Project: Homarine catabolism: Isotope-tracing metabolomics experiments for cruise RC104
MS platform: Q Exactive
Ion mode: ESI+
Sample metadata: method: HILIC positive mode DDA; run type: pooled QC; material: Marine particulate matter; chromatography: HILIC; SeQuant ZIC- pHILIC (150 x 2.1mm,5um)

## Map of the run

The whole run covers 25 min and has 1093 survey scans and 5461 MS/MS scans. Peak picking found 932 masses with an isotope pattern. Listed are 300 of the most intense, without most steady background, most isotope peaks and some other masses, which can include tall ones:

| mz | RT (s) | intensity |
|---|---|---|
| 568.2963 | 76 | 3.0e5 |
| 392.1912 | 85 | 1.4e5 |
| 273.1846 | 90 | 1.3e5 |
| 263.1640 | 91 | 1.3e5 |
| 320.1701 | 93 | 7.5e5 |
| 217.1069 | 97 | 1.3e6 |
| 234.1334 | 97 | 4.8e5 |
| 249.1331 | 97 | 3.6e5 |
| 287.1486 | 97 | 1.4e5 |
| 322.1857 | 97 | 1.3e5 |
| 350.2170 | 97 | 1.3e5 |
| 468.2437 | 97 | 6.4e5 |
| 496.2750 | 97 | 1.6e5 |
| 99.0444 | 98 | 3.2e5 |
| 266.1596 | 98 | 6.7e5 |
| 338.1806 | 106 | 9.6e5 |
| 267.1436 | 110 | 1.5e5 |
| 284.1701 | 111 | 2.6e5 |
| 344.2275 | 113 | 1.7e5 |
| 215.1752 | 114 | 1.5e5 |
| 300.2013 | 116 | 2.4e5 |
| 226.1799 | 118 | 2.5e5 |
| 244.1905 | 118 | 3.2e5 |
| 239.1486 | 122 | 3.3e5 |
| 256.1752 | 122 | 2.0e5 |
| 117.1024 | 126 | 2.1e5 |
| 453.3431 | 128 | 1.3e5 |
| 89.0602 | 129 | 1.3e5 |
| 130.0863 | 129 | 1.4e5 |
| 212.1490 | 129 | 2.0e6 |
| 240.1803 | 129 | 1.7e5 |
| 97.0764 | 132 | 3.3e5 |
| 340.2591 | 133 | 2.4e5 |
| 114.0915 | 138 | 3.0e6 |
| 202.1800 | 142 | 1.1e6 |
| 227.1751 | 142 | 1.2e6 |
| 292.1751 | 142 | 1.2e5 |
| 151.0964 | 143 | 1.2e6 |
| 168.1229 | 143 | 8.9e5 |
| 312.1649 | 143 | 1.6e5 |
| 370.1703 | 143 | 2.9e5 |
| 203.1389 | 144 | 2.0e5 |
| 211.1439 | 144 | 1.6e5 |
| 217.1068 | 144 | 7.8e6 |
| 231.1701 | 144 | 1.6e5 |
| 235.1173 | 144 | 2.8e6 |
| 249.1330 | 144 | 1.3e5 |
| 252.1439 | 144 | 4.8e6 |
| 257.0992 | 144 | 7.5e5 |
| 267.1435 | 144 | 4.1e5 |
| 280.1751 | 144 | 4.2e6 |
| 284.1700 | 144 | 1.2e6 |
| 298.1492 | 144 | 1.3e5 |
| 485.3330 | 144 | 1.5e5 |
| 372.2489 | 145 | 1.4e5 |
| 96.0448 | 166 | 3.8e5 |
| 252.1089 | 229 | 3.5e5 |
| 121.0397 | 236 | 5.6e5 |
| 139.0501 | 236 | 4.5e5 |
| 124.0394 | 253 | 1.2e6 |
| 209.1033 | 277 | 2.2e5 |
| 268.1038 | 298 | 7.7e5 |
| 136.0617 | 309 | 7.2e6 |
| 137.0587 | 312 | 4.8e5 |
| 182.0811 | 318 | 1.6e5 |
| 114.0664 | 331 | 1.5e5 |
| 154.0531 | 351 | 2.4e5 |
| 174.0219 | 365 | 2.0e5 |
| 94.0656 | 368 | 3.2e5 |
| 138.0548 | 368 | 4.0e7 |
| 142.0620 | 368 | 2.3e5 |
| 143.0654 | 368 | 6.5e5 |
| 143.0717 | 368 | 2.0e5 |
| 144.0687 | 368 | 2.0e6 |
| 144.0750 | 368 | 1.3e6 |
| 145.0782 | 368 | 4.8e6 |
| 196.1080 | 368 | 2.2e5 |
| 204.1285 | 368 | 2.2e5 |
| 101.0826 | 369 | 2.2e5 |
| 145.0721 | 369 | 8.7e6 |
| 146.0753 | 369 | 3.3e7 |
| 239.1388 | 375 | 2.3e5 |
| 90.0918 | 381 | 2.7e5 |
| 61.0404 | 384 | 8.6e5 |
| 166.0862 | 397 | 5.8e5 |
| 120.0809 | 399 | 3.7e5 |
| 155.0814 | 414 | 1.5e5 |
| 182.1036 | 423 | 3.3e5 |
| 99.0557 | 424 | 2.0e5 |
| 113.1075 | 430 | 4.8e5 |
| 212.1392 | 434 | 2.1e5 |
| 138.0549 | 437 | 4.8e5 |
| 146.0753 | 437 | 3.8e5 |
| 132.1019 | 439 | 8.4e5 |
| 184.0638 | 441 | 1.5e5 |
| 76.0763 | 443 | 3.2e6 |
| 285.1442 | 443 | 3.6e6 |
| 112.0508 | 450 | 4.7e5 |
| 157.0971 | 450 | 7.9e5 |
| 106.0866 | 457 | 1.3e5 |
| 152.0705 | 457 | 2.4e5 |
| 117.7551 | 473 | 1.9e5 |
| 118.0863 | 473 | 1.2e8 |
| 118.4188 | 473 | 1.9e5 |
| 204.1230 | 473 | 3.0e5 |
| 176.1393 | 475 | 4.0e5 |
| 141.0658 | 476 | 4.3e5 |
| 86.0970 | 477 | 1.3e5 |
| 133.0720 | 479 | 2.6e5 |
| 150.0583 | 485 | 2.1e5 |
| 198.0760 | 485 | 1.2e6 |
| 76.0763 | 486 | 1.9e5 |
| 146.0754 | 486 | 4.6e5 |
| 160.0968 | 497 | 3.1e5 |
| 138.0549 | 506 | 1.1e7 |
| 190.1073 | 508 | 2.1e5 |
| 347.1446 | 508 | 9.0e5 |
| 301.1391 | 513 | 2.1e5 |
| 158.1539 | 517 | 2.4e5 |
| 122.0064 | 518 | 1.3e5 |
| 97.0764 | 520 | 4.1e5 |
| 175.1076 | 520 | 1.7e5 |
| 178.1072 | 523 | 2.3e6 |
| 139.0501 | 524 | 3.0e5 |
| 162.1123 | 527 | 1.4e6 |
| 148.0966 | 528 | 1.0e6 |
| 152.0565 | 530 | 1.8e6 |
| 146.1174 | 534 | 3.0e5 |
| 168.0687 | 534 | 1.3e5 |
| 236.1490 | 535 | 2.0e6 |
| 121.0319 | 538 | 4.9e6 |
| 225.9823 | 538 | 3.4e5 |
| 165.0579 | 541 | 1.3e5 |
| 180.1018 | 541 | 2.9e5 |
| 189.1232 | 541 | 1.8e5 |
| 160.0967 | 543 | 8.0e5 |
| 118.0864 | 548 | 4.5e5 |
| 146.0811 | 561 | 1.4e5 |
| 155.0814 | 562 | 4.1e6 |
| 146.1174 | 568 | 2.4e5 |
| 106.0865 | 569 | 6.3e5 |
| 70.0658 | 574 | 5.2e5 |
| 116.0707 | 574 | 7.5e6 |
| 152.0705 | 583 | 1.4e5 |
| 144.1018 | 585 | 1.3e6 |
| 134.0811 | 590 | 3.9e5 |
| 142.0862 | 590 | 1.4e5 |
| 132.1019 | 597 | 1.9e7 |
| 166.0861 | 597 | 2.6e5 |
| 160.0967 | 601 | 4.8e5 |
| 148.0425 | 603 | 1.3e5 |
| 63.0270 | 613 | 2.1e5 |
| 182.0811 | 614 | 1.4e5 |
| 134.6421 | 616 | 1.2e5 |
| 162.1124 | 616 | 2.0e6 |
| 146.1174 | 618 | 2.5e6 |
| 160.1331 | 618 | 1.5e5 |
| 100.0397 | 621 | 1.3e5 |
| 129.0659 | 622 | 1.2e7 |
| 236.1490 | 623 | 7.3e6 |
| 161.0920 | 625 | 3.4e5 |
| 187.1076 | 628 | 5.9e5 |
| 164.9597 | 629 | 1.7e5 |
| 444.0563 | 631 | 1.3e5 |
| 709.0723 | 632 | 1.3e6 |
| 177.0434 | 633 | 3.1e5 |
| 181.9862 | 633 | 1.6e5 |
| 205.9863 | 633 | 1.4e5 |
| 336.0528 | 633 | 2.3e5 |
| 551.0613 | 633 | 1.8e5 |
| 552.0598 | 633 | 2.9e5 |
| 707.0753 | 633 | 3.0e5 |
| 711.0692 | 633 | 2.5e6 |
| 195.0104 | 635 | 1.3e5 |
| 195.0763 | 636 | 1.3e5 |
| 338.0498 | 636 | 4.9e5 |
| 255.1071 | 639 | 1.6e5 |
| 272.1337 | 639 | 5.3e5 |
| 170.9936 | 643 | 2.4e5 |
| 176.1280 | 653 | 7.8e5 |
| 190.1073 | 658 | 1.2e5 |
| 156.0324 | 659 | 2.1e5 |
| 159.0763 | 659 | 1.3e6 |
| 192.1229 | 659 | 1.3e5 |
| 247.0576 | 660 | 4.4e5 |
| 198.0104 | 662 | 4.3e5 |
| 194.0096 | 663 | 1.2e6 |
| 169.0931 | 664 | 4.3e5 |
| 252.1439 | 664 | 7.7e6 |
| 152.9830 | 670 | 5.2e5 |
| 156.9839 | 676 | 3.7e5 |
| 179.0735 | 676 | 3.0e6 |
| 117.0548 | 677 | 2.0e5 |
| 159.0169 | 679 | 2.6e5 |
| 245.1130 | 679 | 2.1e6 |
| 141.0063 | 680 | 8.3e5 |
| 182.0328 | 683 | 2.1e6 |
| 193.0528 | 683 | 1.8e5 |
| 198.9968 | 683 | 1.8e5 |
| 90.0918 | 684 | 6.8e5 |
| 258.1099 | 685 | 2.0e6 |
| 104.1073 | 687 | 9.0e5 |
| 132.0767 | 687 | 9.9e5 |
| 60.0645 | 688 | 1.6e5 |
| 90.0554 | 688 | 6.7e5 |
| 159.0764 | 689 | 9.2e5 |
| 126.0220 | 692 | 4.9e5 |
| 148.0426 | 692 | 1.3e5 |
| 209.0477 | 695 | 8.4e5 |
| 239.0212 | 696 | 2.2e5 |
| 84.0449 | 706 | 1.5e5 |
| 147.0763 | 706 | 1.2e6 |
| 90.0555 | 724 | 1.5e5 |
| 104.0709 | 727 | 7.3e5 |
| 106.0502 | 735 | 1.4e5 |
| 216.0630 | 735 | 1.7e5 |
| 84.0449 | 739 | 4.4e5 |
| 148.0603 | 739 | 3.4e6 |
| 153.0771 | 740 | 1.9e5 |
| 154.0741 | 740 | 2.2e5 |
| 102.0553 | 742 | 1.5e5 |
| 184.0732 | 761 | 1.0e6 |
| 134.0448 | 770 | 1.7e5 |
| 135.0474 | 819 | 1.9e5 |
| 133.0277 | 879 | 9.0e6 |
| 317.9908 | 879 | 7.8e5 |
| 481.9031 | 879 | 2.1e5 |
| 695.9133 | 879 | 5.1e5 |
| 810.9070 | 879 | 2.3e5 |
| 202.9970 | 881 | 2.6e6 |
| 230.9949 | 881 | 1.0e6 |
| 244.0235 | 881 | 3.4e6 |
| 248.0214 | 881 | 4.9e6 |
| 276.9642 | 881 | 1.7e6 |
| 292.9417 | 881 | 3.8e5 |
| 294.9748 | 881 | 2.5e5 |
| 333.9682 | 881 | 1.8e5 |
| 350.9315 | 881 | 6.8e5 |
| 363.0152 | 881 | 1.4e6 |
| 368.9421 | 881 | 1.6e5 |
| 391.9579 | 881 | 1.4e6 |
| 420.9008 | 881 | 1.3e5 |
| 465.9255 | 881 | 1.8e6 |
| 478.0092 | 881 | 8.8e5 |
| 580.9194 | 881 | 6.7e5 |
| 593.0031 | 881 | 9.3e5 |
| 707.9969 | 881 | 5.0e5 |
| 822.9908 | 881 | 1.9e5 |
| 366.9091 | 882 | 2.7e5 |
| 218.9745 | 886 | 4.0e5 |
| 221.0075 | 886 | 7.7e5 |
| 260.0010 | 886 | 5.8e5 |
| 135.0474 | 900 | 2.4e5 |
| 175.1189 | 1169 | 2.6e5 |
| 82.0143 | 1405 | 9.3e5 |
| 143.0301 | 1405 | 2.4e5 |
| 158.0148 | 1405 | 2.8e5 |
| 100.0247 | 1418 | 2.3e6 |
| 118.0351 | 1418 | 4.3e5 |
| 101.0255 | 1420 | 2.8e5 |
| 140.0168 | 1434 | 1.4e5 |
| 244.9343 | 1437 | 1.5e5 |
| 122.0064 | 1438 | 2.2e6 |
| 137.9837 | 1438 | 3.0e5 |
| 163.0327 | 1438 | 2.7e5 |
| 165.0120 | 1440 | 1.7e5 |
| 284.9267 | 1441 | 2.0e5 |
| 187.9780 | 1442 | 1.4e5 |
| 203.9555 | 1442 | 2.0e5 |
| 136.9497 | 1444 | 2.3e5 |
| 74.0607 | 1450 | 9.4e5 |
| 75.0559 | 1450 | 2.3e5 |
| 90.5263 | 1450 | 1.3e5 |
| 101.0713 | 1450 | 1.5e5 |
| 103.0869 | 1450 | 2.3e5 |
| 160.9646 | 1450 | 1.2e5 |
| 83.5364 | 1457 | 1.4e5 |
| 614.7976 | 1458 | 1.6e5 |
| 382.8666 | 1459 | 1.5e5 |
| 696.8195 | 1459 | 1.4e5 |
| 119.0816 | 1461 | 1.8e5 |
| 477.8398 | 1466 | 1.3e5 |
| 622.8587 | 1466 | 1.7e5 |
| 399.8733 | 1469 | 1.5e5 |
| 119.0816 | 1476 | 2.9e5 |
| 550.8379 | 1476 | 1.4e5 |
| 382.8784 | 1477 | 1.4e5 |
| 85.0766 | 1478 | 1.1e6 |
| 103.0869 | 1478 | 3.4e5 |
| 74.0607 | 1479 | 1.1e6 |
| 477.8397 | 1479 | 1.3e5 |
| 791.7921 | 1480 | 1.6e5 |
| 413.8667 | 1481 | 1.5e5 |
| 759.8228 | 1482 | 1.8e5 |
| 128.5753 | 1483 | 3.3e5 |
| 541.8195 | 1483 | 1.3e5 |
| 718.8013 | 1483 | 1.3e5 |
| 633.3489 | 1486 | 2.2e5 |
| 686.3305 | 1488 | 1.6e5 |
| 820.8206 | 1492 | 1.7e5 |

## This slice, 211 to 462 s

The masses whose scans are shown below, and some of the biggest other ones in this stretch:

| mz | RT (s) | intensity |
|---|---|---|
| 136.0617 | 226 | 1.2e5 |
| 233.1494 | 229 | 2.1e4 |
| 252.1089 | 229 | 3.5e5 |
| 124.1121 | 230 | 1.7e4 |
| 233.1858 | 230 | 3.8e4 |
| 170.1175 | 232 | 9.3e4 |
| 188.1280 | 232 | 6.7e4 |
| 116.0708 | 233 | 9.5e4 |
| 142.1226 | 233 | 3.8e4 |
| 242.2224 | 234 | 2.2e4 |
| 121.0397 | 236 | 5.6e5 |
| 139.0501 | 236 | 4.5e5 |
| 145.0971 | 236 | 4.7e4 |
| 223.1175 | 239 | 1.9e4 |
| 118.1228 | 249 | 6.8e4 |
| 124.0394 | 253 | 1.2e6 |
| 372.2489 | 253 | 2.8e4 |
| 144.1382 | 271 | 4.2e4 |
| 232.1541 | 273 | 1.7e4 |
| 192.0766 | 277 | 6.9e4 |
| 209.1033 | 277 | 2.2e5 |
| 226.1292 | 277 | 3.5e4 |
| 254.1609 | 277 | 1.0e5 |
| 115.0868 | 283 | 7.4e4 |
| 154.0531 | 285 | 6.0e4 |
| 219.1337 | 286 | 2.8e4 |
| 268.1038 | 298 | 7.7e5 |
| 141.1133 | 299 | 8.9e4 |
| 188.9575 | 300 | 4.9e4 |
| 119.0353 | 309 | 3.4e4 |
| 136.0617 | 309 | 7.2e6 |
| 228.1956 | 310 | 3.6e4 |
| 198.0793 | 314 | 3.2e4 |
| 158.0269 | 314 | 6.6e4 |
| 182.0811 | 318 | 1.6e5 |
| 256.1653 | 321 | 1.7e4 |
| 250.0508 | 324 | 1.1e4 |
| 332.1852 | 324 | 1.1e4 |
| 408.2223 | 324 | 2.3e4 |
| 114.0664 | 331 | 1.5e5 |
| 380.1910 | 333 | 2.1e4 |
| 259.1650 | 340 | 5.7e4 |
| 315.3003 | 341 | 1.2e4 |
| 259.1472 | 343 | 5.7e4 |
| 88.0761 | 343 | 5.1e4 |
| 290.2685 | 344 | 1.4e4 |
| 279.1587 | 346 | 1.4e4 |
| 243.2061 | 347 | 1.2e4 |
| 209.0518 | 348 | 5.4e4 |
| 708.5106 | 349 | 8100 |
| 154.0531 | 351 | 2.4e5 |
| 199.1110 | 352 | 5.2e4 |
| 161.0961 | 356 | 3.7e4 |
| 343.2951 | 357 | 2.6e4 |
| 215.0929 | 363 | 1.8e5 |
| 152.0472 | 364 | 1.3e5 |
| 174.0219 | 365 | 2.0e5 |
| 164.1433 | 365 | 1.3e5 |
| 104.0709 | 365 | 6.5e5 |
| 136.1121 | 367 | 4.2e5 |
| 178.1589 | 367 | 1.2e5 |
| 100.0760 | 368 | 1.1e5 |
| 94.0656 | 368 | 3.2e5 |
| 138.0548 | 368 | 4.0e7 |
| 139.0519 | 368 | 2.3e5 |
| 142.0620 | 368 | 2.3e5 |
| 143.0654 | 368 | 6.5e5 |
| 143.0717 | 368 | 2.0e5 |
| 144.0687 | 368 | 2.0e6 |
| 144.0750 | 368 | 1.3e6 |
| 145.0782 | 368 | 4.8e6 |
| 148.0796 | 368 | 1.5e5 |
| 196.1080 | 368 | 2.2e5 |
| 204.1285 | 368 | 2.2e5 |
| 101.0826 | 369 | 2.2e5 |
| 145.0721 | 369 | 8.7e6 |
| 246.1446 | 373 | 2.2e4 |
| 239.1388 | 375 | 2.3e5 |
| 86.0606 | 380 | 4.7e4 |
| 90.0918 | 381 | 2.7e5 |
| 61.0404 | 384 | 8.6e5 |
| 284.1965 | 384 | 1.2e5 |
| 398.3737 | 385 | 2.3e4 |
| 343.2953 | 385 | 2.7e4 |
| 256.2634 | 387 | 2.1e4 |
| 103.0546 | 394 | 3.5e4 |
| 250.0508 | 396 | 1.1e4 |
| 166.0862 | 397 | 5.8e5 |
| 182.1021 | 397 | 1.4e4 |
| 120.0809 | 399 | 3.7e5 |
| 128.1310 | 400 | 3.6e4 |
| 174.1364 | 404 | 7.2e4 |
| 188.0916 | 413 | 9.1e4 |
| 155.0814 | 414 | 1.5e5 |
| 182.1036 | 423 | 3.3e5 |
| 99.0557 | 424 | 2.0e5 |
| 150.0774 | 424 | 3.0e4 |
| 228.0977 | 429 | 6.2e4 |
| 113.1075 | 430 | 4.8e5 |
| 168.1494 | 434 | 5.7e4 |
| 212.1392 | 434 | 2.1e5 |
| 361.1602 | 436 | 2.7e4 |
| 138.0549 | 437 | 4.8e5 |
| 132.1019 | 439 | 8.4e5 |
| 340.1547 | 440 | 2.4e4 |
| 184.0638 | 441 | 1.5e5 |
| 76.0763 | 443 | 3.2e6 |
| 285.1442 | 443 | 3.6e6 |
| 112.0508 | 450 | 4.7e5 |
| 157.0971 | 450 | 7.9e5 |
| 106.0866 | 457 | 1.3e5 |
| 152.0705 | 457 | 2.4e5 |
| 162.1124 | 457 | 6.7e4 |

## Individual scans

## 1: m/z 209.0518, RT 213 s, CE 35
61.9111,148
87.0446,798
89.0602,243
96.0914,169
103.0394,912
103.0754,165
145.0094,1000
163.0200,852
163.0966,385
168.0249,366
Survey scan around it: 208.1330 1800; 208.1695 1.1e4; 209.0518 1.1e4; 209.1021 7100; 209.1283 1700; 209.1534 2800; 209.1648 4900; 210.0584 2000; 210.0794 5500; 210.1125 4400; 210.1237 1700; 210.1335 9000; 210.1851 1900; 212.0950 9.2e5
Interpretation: Small ions: 103.0394 C4H7O3+, 89.0602 C4H9O2+, 87.0446 C4H7O2+. Commonly read as 89.0602 (polyethylene glycol unit), though other structures fit. No formula scored well. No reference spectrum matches. The spectrum may be mixed.

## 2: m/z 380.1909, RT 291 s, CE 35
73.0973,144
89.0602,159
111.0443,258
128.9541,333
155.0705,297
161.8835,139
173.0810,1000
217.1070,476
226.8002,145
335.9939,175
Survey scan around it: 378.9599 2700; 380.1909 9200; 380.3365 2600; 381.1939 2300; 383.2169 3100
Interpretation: Likely formula C16H26O9 ([M+NH4]+, ion C16H30NO9+). Confidence 0.92. Class: Carboxylic acids and derivatives.
Ranked candidates for C16H26O9 [M+NH4]+: O=C(O)CCCCC(=O)OCCOCCOC(=O)CCCCC(=O)O 0.63; not listed 0.37
Annotated peaks: 89.0602: C4H9O2+; 111.0443: C6H7O2+; 155.0705: C8H11O3+; 173.0810: C8H13O4+; 217.1070: C10H17O5+ (loss of C6H13NO4)

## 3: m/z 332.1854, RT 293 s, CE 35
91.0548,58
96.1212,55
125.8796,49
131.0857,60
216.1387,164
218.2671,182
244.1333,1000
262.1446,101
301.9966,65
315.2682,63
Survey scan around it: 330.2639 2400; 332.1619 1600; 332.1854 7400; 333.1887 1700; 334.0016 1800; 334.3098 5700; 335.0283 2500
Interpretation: Ion formula probably C19H26NO4+. Confidence 0.78.
Annotated peaks: 91.0548: C7H7+; 131.0857: C10H11+; 216.1387: C14H18NO+ (loss of C5H8O3); 244.1333: C15H18NO2+ (loss of C4H8O2); 262.1446: C15H20NO3+ (loss of C4H6O)

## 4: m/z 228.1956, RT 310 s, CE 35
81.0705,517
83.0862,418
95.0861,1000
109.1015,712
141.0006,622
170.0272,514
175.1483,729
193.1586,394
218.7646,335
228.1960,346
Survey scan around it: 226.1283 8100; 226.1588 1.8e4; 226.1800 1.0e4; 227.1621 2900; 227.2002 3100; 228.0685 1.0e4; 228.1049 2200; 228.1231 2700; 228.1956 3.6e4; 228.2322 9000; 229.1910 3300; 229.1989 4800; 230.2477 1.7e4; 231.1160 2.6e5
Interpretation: Composition C13H26NO2+; not identified further. Confidence 1.00.
Annotated peaks: 81.0705: C6H9+ (loss of C7H17NO2); 83.0862: C6H11+ (loss of C7H15NO2); 95.0861: C7H11+ (loss of C6H15NO2); 109.1015: C8H13+ (loss of C5H13NO2); 175.1483: C13H19+ (loss of 2 H2O + NH3); 193.1586: C13H21O+ (loss of H2O + NH3); 228.1960: C13H26NO2+ (precursor)

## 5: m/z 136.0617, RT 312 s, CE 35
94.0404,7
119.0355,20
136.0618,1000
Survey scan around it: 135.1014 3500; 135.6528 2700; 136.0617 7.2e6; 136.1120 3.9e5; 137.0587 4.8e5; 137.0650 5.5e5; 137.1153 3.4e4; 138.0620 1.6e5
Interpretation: Composition C5H6N5+; not identified further. Confidence 1.00.
Annotated peaks: 94.0404: C4H4N3+ (loss of CH2N2); 119.0355: C5H3N4+ (loss of NH3); 136.0618: C5H6N5+ (precursor)

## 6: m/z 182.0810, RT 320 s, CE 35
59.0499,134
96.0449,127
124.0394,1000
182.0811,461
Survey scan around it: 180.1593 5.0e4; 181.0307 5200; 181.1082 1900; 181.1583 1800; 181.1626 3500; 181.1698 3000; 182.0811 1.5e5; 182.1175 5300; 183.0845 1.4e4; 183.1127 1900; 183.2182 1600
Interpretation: Likely formula C9H11NO3 ([M+H]+, ion C9H12NO3+). Confidence 0.91.
Ranked candidates for C9H11NO3 [M+H]+: 2-methoxyethyl pyridine-2-carboxylate, COCCOC(=O)c1ccccn1 0.19; 3-hydroxypropyl pyridine-2-carboxylate, O=C(OCCCO)c1ccccn1 0.06; not listed 0.75
Annotated peaks: 59.0499: C3H7O+ (loss of C6H5NO2); 96.0449: C5H6NO+ (loss of C4H6O2); 124.0394: C6H6NO2+ (loss of C3H6O); 182.0811: C9H12NO3+ (precursor)

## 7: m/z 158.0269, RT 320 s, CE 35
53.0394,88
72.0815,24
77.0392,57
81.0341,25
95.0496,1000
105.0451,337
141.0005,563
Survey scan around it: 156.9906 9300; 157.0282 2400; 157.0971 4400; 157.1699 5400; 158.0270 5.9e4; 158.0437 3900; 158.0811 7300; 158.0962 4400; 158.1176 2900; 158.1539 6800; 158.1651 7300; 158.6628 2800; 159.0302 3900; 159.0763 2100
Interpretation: Level 2: Benzenesulfonamide | C6H7NO2S | [M+H]+ | N=S(=O)(O)c1ccccc1 Stereochemistry is not determined.
Annotated peaks: 53.0394: C4H5+ (loss of C2H3NO2S); 77.0392: C6H5+ phenyl; 81.0341: C5H5O+ (loss of CH3NOS); 95.0496: C6H7O+ (loss of HNOS); 141.0005: C6H5O2S+ (loss of NH3)

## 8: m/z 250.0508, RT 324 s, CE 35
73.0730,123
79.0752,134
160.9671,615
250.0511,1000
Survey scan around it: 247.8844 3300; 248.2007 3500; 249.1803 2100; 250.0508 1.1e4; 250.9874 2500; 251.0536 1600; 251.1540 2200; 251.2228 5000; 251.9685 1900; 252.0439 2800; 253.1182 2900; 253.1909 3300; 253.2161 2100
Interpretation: Composition C7H17KNO4S+; not identified further. Another ion of the same compound would help confirm this. Confidence 0.98.
Annotated peaks: 160.9671: C3H6KO3S+ (loss of C4H11NO); 250.0511: C7H17KNO4S+ (precursor)

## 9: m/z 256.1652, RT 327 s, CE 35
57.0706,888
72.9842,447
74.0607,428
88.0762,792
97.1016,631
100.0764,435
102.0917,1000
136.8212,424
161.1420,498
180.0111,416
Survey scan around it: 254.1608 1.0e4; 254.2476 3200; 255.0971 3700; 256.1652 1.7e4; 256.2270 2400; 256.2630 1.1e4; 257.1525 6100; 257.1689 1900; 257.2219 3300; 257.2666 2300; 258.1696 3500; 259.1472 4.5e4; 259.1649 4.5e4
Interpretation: Composition C12H22N3O3+; not identified further. Another ion of the same compound would help confirm this. Confidence 0.96.
Annotated peaks: 57.0706: C4H9+ (loss of C8H13N3O3); 74.0607: C3H8NO+ (loss of C9H14N2O2); 88.0762: C4H10NO+ (loss of C8H12N2O2); 97.1016: C7H13+ (loss of C5H9N3O3); 100.0764: C5H10NO+ (loss of C7H12N2O2); 102.0917: C5H12NO+ (loss of C7H10N2O2)

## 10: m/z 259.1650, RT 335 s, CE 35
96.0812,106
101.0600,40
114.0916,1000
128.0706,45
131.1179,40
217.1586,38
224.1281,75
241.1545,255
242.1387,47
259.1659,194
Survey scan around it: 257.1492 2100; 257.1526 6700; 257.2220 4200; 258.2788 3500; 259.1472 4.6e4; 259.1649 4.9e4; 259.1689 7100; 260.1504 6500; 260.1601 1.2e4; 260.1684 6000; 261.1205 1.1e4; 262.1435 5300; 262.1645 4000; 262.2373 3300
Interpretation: Likely formula C12H22N2O4 ([M+H]+, ion C12H23N2O4+). Confidence 0.98. Class: Fatty Acyls.
Ranked candidates for C12H22N2O4 [M+H]+: NC(=O)CCCCCNC(=O)CCCCC(=O)O (in silico) 0.15; not listed 0.85
Annotated peaks: 96.0812: C6H10N+ (loss of C6H13NO4); 101.0600: C5H9O2+ (loss of C7H14N2O2); 114.0916: C6H12NO+ (loss of C6H11NO3); 128.0706: C6H10NO2+ (loss of C6H13NO2); 131.1179: C6H15N2O+ (loss of C6H8O3); 224.1281: C12H18NO3+ (loss of H2O + NH3); 241.1545: C12H21N2O3+ (loss of H2O); 242.1387: C12H20NO4+ (loss of NH3); 259.1659: C12H23N2O4+ (precursor)

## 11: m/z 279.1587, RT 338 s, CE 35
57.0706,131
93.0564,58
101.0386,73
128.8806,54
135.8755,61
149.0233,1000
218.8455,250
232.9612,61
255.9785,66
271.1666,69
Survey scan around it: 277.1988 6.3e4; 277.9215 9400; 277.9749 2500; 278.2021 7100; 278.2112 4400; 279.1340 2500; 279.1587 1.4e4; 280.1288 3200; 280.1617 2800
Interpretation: Tentatively Dibutyl phthalate, CCCCOC(=O)c1ccccc1C(=O)OCCCC or a related isomer (C16H22O4, [M+H]+). Confidence 0.53.
Annotated peaks: 57.0706: C4H9+; 101.0386: C8H5+ (loss of C8H18O4); 149.0233: C8H5O3+ (loss of C8H18O)

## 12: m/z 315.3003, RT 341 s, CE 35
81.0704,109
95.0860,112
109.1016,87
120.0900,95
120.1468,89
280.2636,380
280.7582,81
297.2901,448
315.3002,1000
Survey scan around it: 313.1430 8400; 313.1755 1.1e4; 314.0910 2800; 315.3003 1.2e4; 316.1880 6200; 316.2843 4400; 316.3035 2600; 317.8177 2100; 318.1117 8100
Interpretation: Composition C18H39N2O2+; not identified further. Confidence 0.93.
Annotated peaks: 81.0704: C6H9+; 95.0860: C7H11+; 109.1016: C8H13+; 280.2636: C18H34NO+ (loss of H2O + NH3); 297.2901: C18H37N2O+ (loss of H2O); 315.3002: C18H39N2O2+ (precursor)

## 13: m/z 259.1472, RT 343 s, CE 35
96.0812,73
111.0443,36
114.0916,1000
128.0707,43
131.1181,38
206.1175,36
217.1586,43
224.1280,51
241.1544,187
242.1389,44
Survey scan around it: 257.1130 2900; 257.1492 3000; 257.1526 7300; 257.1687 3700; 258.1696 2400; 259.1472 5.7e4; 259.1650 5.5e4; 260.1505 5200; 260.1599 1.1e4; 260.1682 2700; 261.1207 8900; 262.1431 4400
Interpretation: Small ions: 114.0916 C6H12NO+, 96.0812 C6H10N+. Candidate ion formulas, none certain: C12H23N2O2S+, score 0.32. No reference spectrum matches. The spectrum may be mixed.

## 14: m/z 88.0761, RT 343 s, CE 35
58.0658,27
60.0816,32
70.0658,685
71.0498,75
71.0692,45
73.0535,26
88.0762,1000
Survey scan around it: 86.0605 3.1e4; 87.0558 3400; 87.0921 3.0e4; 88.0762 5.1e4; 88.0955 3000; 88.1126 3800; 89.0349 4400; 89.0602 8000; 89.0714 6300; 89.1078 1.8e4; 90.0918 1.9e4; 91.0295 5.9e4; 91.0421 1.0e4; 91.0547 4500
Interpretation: Neutral losses: NH3 to 71.0498, H2O to 70.0658. Small ions: 70.0658 C4H8N+. Commonly read as 70.0658 (proline immonium), though other structures fit. No formula scored well. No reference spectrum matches.

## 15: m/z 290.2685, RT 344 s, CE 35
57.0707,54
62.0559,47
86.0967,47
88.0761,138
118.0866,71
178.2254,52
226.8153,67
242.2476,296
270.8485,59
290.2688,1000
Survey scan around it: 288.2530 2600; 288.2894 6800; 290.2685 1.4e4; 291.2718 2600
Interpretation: Composition C16H36NO3+; not identified further. Confidence 0.96.
Ranked candidates for C16H36NO3 [M]+: dodecyl-hydroxy-bis(2-hydroxyethyl)azanium, CCCCCCCCCCCC[N+](O)(CCO)CCO 0.15; CCCCCCCCCCCC[N+](CO)(CO)CCO (in silico) 0.04; not listed 0.81
Annotated peaks: 57.0707: C4H9+; 86.0967: C5H12N+; 88.0761: C4H10NO+; 118.0866: C5H12NO2+ (loss of C11H24O); 242.2476: C15H32NO+ (loss of CH4O2); 290.2688: C16H36NO3+ (precursor)

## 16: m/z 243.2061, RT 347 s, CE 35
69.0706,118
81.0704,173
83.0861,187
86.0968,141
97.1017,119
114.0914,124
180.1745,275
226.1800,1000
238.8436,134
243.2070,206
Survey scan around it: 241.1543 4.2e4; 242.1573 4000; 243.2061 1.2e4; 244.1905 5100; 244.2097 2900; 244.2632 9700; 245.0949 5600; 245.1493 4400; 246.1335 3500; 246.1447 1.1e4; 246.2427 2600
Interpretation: Ion formula probably C13H27N2O2+. Confidence 0.72.
Annotated peaks: 69.0706: C5H9+ (loss of C8H18N2O2); 81.0704: C6H9+ (loss of C7H18N2O2); 83.0861: C6H11+ (loss of C7H16N2O2); 86.0968: C5H12N+ (loss of C8H15NO2); 97.1017: C7H13+ (loss of C6H14N2O2); 114.0914: C6H12NO+ (loss of C7H15NO); 180.1745: C12H22N+ (loss of CH5NO2); 226.1800: C13H24NO2+ (loss of NH3); 243.2070: C13H27N2O2+ (precursor)

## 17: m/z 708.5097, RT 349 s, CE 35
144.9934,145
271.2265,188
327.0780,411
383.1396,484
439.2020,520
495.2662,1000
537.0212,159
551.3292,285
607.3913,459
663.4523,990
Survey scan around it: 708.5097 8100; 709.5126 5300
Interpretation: Candidate ion formulas, none certain: C46H66N3O3+, score 0.23. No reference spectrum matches.

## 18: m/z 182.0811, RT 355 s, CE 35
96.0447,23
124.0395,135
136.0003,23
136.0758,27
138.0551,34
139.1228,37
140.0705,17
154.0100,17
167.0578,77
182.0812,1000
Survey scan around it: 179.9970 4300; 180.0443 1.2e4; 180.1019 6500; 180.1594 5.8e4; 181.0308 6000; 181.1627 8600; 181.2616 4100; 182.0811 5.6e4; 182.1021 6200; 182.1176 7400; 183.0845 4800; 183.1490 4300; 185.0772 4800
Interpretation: Likely formula C9H11NO3 ([M+H]+, ion C9H12NO3+). A better scan would help confirm this. Confidence 0.80.
Annotated peaks: 96.0447: C5H6NO+ (loss of C4H6O2); 124.0395: C6H6NO2+ (loss of C3H6O); 136.0758: C8H10NO+ (loss of CH2O2); 138.0551: C7H8NO2+ (loss of C2H4O); 140.0705: C7H10NO2+ (loss of C2H2O); 167.0578: C8H9NO3+•; 182.0812: C9H12NO3+ (precursor)

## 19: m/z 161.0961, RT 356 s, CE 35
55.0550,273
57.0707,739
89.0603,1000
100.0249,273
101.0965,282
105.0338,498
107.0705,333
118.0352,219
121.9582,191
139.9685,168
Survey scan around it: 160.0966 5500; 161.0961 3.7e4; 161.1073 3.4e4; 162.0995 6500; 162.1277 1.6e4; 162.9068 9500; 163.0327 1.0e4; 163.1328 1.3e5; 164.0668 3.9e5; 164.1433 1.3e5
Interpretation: Composition C11H13O+; not identified further. May be an in-source fragment. Much of the strong signal is not assigned to this ion.

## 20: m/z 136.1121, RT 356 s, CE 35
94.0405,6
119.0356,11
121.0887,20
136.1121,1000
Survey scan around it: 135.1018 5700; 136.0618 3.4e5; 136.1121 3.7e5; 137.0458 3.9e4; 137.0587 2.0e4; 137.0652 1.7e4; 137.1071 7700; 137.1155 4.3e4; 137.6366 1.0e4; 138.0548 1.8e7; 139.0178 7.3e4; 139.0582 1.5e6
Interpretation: Composition C9H14N+; not identified further. Confidence 1.00.
Annotated peaks: 121.0887: C8H11N+•; 136.1121: C9H14N+ (precursor)

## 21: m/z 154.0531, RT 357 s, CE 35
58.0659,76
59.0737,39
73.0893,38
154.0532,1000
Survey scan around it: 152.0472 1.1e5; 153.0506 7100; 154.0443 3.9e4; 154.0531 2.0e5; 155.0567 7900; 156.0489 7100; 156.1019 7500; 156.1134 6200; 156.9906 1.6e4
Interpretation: Ion formula probably C4H12NO3S+. Confidence 0.78. Class: Organic sulfonic acids and derivatives.
Ranked candidates for C4H11NO3S [M+H]+: trimethyl(sulfomethyl)azanium, C[N+](C)(C)CS(=O)(=O)[O-] 0.34; not listed 0.66
Annotated peaks: 58.0659: C3H8N+ (loss of CH4O3S); 154.0532: C4H12NO3S+ (precursor)

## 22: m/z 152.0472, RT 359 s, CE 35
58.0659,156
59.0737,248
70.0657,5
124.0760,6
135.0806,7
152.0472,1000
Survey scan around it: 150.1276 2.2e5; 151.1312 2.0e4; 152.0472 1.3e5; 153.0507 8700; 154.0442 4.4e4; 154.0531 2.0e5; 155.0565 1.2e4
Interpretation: Tentatively Caprolactam, OC1=NCCCCC1 (C6H11NO, [M+K]+). Another ion of the same compound would help confirm this. Confidence 0.67.
Annotated peaks: 58.0659: C3H8N+ (loss of C3H3KO); 152.0472: C6H11KNO+ (precursor)

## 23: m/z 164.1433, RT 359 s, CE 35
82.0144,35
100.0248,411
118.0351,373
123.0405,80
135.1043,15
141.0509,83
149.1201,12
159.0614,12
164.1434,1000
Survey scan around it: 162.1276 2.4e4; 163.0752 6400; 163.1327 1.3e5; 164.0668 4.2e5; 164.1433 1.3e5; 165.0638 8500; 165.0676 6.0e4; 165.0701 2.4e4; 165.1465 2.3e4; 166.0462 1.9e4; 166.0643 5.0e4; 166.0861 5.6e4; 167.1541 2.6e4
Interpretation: Ion formula probably C11H18N+. This spectrum alone may not be enough to confirm it. The spectrum may be mixed.

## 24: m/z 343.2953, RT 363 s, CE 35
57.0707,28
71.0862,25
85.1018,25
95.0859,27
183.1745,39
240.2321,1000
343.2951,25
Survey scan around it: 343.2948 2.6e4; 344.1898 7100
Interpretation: C19H38N2O3, seen as [M+H]+. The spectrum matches Lauramidopropyl betaine, CCCCCCCCCCCC(=O)NCCC[N+](C)(C)CC(=O)[O-] (MSI level 2). Branching and double-bond position are not determined by this spectrum.
Annotated peaks: 57.0707: C4H9+; 71.0862: C5H11+; 85.1018: C6H13+; 95.0859: C7H11+; 183.1745: C12H23O+ (loss of C7H16N2O2); 240.2321: C15H30NO+ (loss of C4H9NO2); 343.2951: C19H39N2O3+ (precursor)

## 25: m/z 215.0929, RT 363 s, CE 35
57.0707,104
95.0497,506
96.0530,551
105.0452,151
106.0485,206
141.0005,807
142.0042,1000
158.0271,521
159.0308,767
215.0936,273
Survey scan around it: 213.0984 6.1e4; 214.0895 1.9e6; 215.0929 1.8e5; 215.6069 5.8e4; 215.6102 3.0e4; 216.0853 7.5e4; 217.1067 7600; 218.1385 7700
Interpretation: Neutral losses: C4H8 to 159.0308. Small ions: 105.0452 C6H5N2+, 95.0497 C6H7O+. No formula scored well. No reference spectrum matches.

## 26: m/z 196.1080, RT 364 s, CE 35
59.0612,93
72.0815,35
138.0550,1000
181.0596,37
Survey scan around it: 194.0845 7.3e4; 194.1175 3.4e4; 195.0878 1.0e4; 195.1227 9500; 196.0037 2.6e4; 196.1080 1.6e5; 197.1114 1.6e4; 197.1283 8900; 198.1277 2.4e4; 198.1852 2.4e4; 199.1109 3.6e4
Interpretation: Ion formula probably C9H14N3O2+. Confidence 0.64.
Annotated peaks: 59.0612: C2H7N2+ (loss of C7H7NO2); 138.0550: C7H8NO2+ (loss of C2H6N2)

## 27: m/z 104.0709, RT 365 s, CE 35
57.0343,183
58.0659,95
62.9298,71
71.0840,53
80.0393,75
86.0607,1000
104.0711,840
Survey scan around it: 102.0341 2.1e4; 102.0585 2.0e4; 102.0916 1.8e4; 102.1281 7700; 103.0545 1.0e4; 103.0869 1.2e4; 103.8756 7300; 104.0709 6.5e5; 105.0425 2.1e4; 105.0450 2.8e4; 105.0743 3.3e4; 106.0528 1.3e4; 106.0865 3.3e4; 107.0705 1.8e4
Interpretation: [M+H]+ of C4H9NO2, probably 3-aminoisobutanoic acid, CC(CN)C(=O)O. Confidence 0.79.
Ranked candidates for C4H9NO2 [M+H]+: 3-aminoisobutanoic acid, CC(CN)C(=O)O 0.79; not listed 0.21
Annotated peaks: 57.0343: C3H5O+ (loss of CH5NO); 58.0659: C3H8N+ (loss of CH2O2); 86.0607: C4H8NO+ (loss of H2O); 104.0711: C4H10NO2+ (precursor)

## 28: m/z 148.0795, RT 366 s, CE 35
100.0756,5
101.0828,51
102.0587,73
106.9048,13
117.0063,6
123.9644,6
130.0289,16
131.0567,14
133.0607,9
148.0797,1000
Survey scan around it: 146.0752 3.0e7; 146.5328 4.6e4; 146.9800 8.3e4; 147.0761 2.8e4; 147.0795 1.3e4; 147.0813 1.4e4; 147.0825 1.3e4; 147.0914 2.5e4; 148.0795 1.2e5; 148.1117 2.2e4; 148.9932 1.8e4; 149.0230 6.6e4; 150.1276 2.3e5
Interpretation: Small ions: 101.0828 C3H9N4+, 100.0756 C5H10NO+. No formula scored well. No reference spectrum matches.

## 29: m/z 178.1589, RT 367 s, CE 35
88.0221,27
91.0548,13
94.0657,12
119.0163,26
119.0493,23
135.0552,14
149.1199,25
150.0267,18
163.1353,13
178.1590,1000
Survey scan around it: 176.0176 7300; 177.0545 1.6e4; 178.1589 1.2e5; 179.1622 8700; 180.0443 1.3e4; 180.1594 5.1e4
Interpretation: Ion formula probably C12H20N+.

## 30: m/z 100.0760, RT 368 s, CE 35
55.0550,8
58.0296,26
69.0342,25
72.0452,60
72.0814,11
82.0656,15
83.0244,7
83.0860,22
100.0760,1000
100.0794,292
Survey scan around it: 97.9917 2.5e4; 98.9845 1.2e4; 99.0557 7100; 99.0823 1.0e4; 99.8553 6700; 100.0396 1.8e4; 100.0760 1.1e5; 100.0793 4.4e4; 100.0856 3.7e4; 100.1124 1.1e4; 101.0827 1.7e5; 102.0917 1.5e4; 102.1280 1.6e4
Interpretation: Neutral losses: C2H4 to 72.0452, CH5N to 69.0342, C3H6 to 58.0296. Small ions: 82.0656 C5H8N+, 72.0814 C4H10N+. No formula scored well. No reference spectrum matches. The spectrum may be mixed.

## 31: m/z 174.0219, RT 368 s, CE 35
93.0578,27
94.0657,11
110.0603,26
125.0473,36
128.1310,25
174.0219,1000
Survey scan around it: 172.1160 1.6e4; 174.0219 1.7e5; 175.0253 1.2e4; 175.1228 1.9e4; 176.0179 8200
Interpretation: Likely formula C6H7NO3S ([M+H]+, ion C6H8NO3S+). Confidence 0.98.
Ranked candidates: 6-methylpyridine-3-sulfonic acid, Cc1ccc(S(=O)(=O)O)cn1 as [M+H]+ 0.10; Metanilic acid, Nc1cccc(S(=O)(=O)O)c1 as [M+H]+ 0.08; Sulfanilic acid, Nc1ccc(S(=O)(=O)O)cc1 as [M+H]+ 0.06; 1-methylpyridin-1-ium-4-sulfonic acid, C[n+]1ccc(S(=O)(=O)O)cc1 as [M]+ 0.04; not listed 0.72
Annotated peaks: 93.0578: C6H7N+•; 94.0657: C6H8N+ (loss of SO3); 110.0603: C6H8NO+ (loss of O2S); 125.0473: C6H7NO2+•; 174.0219: C6H8NO3S+ (precursor)

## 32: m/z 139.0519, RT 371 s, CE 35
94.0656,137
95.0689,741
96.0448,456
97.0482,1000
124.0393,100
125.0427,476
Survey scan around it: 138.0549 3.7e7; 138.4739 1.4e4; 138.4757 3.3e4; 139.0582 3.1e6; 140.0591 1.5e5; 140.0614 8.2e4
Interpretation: Small ions: 124.0393 C6H6NO2+, 96.0448 C5H6NO+. No formula scored well. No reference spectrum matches. The spectrum may be mixed.

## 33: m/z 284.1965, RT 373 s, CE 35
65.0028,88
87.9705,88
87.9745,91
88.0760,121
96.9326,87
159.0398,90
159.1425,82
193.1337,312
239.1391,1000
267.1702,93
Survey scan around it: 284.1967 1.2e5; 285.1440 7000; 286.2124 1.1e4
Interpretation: Ion formula probably C14H26N3O3+. Confidence 0.86.
Annotated peaks: 65.0028: C4HO+; 88.0760: C4H10NO+ (loss of C10H16N2O2); 193.1337: C11H17N2O+ (loss of C3H9NO2); 239.1391: C12H19N2O3+ (loss of C2H7N); 267.1702: C14H23N2O3+ (loss of NH3)

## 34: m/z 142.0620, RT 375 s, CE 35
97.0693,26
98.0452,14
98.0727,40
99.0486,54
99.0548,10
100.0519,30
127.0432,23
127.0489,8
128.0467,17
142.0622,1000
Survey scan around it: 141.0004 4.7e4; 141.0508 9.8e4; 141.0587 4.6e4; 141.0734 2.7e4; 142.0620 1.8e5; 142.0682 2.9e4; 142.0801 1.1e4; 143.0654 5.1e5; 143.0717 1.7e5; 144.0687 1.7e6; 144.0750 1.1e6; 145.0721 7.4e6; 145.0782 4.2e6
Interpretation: Neutral losses: C2H2O to 100.0519, CO2 to 98.0727. No formula scored well. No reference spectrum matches.

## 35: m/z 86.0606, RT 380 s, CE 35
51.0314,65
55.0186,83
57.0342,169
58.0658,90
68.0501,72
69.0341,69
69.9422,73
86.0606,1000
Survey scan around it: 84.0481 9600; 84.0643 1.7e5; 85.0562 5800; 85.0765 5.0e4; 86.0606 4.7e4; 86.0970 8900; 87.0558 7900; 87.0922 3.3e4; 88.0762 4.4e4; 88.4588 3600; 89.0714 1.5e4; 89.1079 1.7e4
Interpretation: Likely formula C4H7NO ([M+H]+, ion C4H8NO+). Confidence 0.87.
Ranked candidates for C4H7NO [M+H]+: Methacrylamide, C=C(C)C(N)=O 0.10; 2-(aminomethyl)prop-2-enal, C=C(C=O)CN 0.04; cyclopropanecarboxamide, NC(=O)C1CC1 0.04; 3-ethenyloxiran-2-amine, C=CC1OC1N 0.04; not listed 0.78
Annotated peaks: 55.0186: C3H3O+ (loss of CH5N); 57.0342: C3H5O+ (loss of CH3N); 58.0658: C3H8N+ (loss of CO); 68.0501: C4H6N+ (loss of H2O); 69.0341: C4H5O+ (loss of NH3); 86.0606: C4H8NO+ (precursor)

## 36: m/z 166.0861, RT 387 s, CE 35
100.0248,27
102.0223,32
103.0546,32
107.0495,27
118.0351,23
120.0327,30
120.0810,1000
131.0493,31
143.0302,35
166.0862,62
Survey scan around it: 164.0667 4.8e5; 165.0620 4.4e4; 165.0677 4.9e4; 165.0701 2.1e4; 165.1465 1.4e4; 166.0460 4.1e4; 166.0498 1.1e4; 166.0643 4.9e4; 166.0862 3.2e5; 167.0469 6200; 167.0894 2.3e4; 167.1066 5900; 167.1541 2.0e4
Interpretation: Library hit: Phenylalanine; C9H11NO2; [M+H]+; NC(Cc1ccccc1)C(=O)O.
Annotated peaks: 103.0546: C8H7+ (loss of CH5NO2); 107.0495: C7H7O+ (loss of C2H5NO); 120.0810: C8H10N+ (loss of CH2O2); 131.0493: C9H7O+ (loss of H2O + NH3); 166.0862: C9H12NO2+ (precursor)

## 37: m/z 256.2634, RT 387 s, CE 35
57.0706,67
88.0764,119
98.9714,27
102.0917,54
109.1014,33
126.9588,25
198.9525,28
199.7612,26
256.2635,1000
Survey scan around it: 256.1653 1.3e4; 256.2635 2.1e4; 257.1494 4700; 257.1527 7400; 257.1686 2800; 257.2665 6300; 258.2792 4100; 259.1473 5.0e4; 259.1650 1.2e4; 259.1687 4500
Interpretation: Likely formula C16H33NO ([M+H]+, ion C16H34NO+). Confidence 0.94.
Ranked candidates for C16H33NO [M+H]+: Palmitamide, CCCCCCCCCCCCCCCC(N)=O 0.21; 4-Dodecylmorpholine, CCCCCCCCCCCCN1CCOCC1 0.04; not listed 0.75
Annotated peaks: 57.0706: C4H9+ (loss of C12H25NO); 88.0764: C4H10NO+ (loss of C12H24); 102.0917: C5H12NO+ (loss of C11H22); 109.1014: C8H13+; 256.2635: C16H34NO+ (precursor)

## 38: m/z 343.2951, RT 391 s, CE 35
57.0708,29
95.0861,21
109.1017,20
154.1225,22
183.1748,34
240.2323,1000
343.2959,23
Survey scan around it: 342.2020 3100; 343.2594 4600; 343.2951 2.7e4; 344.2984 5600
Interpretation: Level 2: Lauramidopropyl betaine | C19H39N2O3 | [M]+ | CCCCCCCCCCCC(=O)NCCC[N+](C)(C)CC(=O)O Chain isomers are possible.
Annotated peaks: 57.0708: C4H9+; 95.0861: C7H11+; 109.1017: C8H13+; 240.2323: C15H30NO+ (loss of C4H9NO2); 343.2959: C19H39N2O3+ (precursor)

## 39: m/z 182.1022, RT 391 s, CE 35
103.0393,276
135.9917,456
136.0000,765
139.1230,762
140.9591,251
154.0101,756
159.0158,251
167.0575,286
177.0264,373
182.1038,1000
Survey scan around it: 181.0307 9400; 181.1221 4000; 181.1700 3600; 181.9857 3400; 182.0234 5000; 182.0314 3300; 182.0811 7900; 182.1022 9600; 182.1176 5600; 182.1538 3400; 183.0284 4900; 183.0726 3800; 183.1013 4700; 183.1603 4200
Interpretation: Ion formula probably C6H16NO5+. A better scan would help confirm this. The spectrum may be mixed.

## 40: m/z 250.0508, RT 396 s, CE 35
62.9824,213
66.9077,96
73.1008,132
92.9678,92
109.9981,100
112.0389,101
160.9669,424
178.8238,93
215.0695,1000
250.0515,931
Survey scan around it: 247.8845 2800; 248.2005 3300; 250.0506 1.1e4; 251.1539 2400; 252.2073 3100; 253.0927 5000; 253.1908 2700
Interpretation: Composition C7H17KNO4S+; not identified further. Another ion of the same compound would help confirm this.

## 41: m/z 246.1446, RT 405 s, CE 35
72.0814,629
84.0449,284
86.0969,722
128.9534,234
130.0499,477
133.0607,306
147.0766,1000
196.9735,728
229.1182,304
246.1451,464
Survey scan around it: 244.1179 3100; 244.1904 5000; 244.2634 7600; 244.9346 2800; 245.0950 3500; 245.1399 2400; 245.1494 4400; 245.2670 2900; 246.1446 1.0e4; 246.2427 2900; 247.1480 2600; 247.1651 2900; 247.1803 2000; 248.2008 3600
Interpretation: Likely formula C10H19N3O4 ([M+H]+, ion C10H20N3O4+). Confidence 0.93.
Ranked candidates for C10H19N3O4 [M+H]+: H-Val-Gln-OH, CC(C)C(N)C(=O)NC(CCC(N)=O)C(=O)O 0.53; not listed 0.47
Annotated peaks: 72.0814: C4H10N+ (loss of C6H10N2O4); 84.0449: C4H6NO+ (loss of C6H14N2O3); 86.0969: C5H12N+ (loss of C5H8N2O4); 130.0499: C5H8NO3+ (loss of C5H12N2O); 133.0607: C4H9N2O3+ (loss of C6H11NO); 147.0766: C5H11N2O3+ (loss of C5H9NO); 229.1182: C10H17N2O4+ (loss of NH3); 246.1451: C10H20N3O4+ (precursor)

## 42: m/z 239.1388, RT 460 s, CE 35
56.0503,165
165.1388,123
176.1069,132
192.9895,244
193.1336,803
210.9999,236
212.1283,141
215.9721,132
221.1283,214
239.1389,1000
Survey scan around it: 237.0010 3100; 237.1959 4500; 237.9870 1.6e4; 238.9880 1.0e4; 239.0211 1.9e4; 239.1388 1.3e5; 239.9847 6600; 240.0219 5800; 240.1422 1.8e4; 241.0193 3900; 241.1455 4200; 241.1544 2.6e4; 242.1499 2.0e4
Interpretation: Ion formula probably C12H19N2O3+. Confidence 0.71.
Annotated peaks: 56.0503: C3H6N+ (loss of C9H13NO3); 165.1388: C10H17N2+ (loss of C2H2O3); 176.1069: C11H14NO+ (loss of CH5NO2); 193.1336: C11H17N2O+ (loss of CH2O2); 212.1283: C11H18NO3+ (loss of HCN); 221.1283: C12H17N2O2+ (loss of H2O); 239.1389: C12H19N2O3+ (precursor)

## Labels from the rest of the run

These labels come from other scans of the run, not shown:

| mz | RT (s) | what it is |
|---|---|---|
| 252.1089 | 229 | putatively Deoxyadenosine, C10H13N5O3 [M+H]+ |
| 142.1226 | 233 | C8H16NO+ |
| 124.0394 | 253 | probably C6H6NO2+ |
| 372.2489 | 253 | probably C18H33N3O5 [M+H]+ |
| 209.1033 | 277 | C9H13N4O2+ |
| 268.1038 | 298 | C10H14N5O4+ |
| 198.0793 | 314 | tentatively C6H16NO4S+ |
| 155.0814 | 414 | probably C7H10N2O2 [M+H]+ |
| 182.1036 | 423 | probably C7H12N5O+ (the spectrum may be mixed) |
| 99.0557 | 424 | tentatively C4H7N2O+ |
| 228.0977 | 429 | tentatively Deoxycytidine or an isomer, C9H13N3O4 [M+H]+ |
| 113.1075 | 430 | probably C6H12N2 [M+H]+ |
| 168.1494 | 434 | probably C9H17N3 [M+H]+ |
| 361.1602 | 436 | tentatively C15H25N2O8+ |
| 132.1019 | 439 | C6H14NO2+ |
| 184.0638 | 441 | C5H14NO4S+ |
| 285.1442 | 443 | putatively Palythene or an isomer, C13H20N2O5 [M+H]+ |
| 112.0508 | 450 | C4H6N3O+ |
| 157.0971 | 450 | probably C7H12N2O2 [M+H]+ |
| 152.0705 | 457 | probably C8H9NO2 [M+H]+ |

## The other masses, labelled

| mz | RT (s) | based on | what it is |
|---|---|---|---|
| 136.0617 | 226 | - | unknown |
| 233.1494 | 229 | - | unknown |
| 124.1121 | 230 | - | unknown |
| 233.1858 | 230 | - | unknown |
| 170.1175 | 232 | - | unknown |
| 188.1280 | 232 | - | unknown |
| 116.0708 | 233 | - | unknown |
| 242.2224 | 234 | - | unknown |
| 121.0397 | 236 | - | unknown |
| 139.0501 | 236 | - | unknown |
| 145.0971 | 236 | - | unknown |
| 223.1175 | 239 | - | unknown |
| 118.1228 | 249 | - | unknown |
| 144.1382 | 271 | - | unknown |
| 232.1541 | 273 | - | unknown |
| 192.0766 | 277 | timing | probably [M+H-NH3]+ of the molecule that gives 209.1033 (C9H12N4O2) |
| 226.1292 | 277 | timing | probably [M+NH4]+ of the molecule that gives 209.1033 (C9H12N4O2) |
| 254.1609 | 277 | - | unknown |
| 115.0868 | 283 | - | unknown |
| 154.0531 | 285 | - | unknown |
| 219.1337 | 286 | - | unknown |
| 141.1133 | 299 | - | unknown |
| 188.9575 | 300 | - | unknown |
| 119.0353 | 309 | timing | probably an in-source fragment of the molecule that gives 136.0617 (C5H6N5+) |
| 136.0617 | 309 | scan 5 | C5H6N5+ |
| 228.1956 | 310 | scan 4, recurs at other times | C13H26NO2+ (perhaps background, or a peak's tail) |
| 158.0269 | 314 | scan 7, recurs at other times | putatively Benzenesulfonamide, C6H7NO2S [M+H]+ (perhaps background, or a peak's tail) |
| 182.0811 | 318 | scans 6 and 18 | probably C9H11NO3 [M+H]+ |
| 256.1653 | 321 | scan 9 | probably C12H22N3O3+ |
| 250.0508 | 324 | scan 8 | probably C7H17KNO4S+ |
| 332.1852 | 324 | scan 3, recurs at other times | tentatively C19H26NO4+ (perhaps background, or a peak's tail) |
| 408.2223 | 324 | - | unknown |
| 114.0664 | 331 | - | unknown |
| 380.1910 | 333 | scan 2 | probably C16H26O9 [M+NH4]+ |
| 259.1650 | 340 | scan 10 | probably C12H22N2O4 [M+H]+ |
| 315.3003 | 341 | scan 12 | C18H39N2O2+ |
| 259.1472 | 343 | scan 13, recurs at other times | unknown (perhaps background, or a peak's tail) |
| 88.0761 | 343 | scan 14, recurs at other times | unknown (perhaps background, or a peak's tail) |
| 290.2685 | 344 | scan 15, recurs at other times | C16H36NO3+ (perhaps background, or a peak's tail) |
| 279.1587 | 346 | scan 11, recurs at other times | tentatively Dibutyl phthalate or an isomer, C16H22O4 [M+H]+, usually a lab contaminant (perhaps background, or a peak's tail) |
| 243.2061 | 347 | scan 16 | tentatively C13H27N2O2+ |
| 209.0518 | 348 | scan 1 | unknown |
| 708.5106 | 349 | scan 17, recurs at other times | unknown (perhaps background, or a peak's tail) |
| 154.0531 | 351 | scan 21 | tentatively C4H12NO3S+ |
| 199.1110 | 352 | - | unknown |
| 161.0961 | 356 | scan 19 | probably C11H13O+ (the spectrum may be mixed) |
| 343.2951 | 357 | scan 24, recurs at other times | putatively Lauramidopropyl betaine or an isomer, C19H38N2O3 [M+H]+, usually a lab contaminant (perhaps background, or a peak's tail) |
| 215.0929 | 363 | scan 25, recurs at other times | unknown (perhaps background, or a peak's tail) |
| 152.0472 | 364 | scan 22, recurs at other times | tentatively Caprolactam, C6H11NO [M+K]+, usually a lab contaminant (perhaps background, or a peak's tail) |
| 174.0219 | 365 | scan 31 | probably C6H7NO3S [M+H]+ |
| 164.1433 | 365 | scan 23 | tentatively C11H18N+ (the spectrum may be mixed) |
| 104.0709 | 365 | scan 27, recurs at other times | likely 3-aminoisobutanoic acid, C4H9NO2 [M+H]+ (perhaps background, or a peak's tail) |
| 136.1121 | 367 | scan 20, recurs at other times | C9H14N+ (perhaps background, or a peak's tail) |
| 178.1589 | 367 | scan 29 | tentatively C12H20N+ |
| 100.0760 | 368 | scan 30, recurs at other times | unknown (perhaps background, or a peak's tail) |
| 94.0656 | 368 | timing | probably an in-source fragment of the molecule that gives 174.0219 (C6H7NO3S) |
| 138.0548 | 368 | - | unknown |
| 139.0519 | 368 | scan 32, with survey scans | probably an isotope peak of 138.0548 |
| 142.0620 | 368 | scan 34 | unknown |
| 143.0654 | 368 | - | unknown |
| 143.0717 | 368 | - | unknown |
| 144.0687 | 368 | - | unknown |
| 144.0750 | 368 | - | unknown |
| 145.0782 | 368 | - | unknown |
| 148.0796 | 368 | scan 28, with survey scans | probably an isotope peak of 146.0753 |
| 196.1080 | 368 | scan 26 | tentatively C9H14N3O2+ |
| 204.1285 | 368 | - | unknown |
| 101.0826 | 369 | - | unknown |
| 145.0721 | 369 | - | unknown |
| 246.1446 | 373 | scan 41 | probably C10H19N3O4 [M+H]+ |
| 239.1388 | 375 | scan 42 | tentatively C12H19N2O3+ |
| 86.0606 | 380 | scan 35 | probably C4H7NO [M+H]+ |
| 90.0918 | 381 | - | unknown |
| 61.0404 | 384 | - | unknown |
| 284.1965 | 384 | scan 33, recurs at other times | tentatively C14H26N3O3+ (perhaps background, or a peak's tail) |
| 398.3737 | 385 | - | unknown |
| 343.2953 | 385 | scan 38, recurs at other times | putatively Lauramidopropyl betaine or an isomer, C19H39N2O3 [M]+, usually a lab contaminant (perhaps background, or a peak's tail) |
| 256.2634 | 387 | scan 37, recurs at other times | probably C16H33NO [M+H]+ (perhaps background, or a peak's tail) |
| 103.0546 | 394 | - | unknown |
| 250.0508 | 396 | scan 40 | probably C7H17KNO4S+ |
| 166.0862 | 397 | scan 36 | putatively Phenylalanine, C9H11NO2 [M+H]+ |
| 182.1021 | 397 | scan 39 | tentatively C6H16NO5+ (the spectrum may be mixed) |
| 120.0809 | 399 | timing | probably an in-source fragment of the molecule that gives 166.0862 (putatively Phenylalanine) |
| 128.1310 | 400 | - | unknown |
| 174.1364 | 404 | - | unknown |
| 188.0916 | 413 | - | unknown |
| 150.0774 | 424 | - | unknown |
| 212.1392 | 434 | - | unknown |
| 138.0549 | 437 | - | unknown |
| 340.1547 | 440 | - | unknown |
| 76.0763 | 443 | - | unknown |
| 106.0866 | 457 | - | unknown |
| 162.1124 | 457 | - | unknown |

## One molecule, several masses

- At 277 s, 3 masses probably come from one molecule, C9H12N4O2: 209.1033 [M+H]+, 226.1292 [M+NH4]+ and 192.0766 [M+H-NH3]+.
- At 365 s, 2 masses probably come from one molecule, C6H7NO3S: 174.0219 [M+H]+ and 94.0656 fragment.
- At 397 s, 2 masses probably come from one molecule, putatively Phenylalanine (C9H11NO2): 166.0862 [M+H]+ and 120.0809 fragment.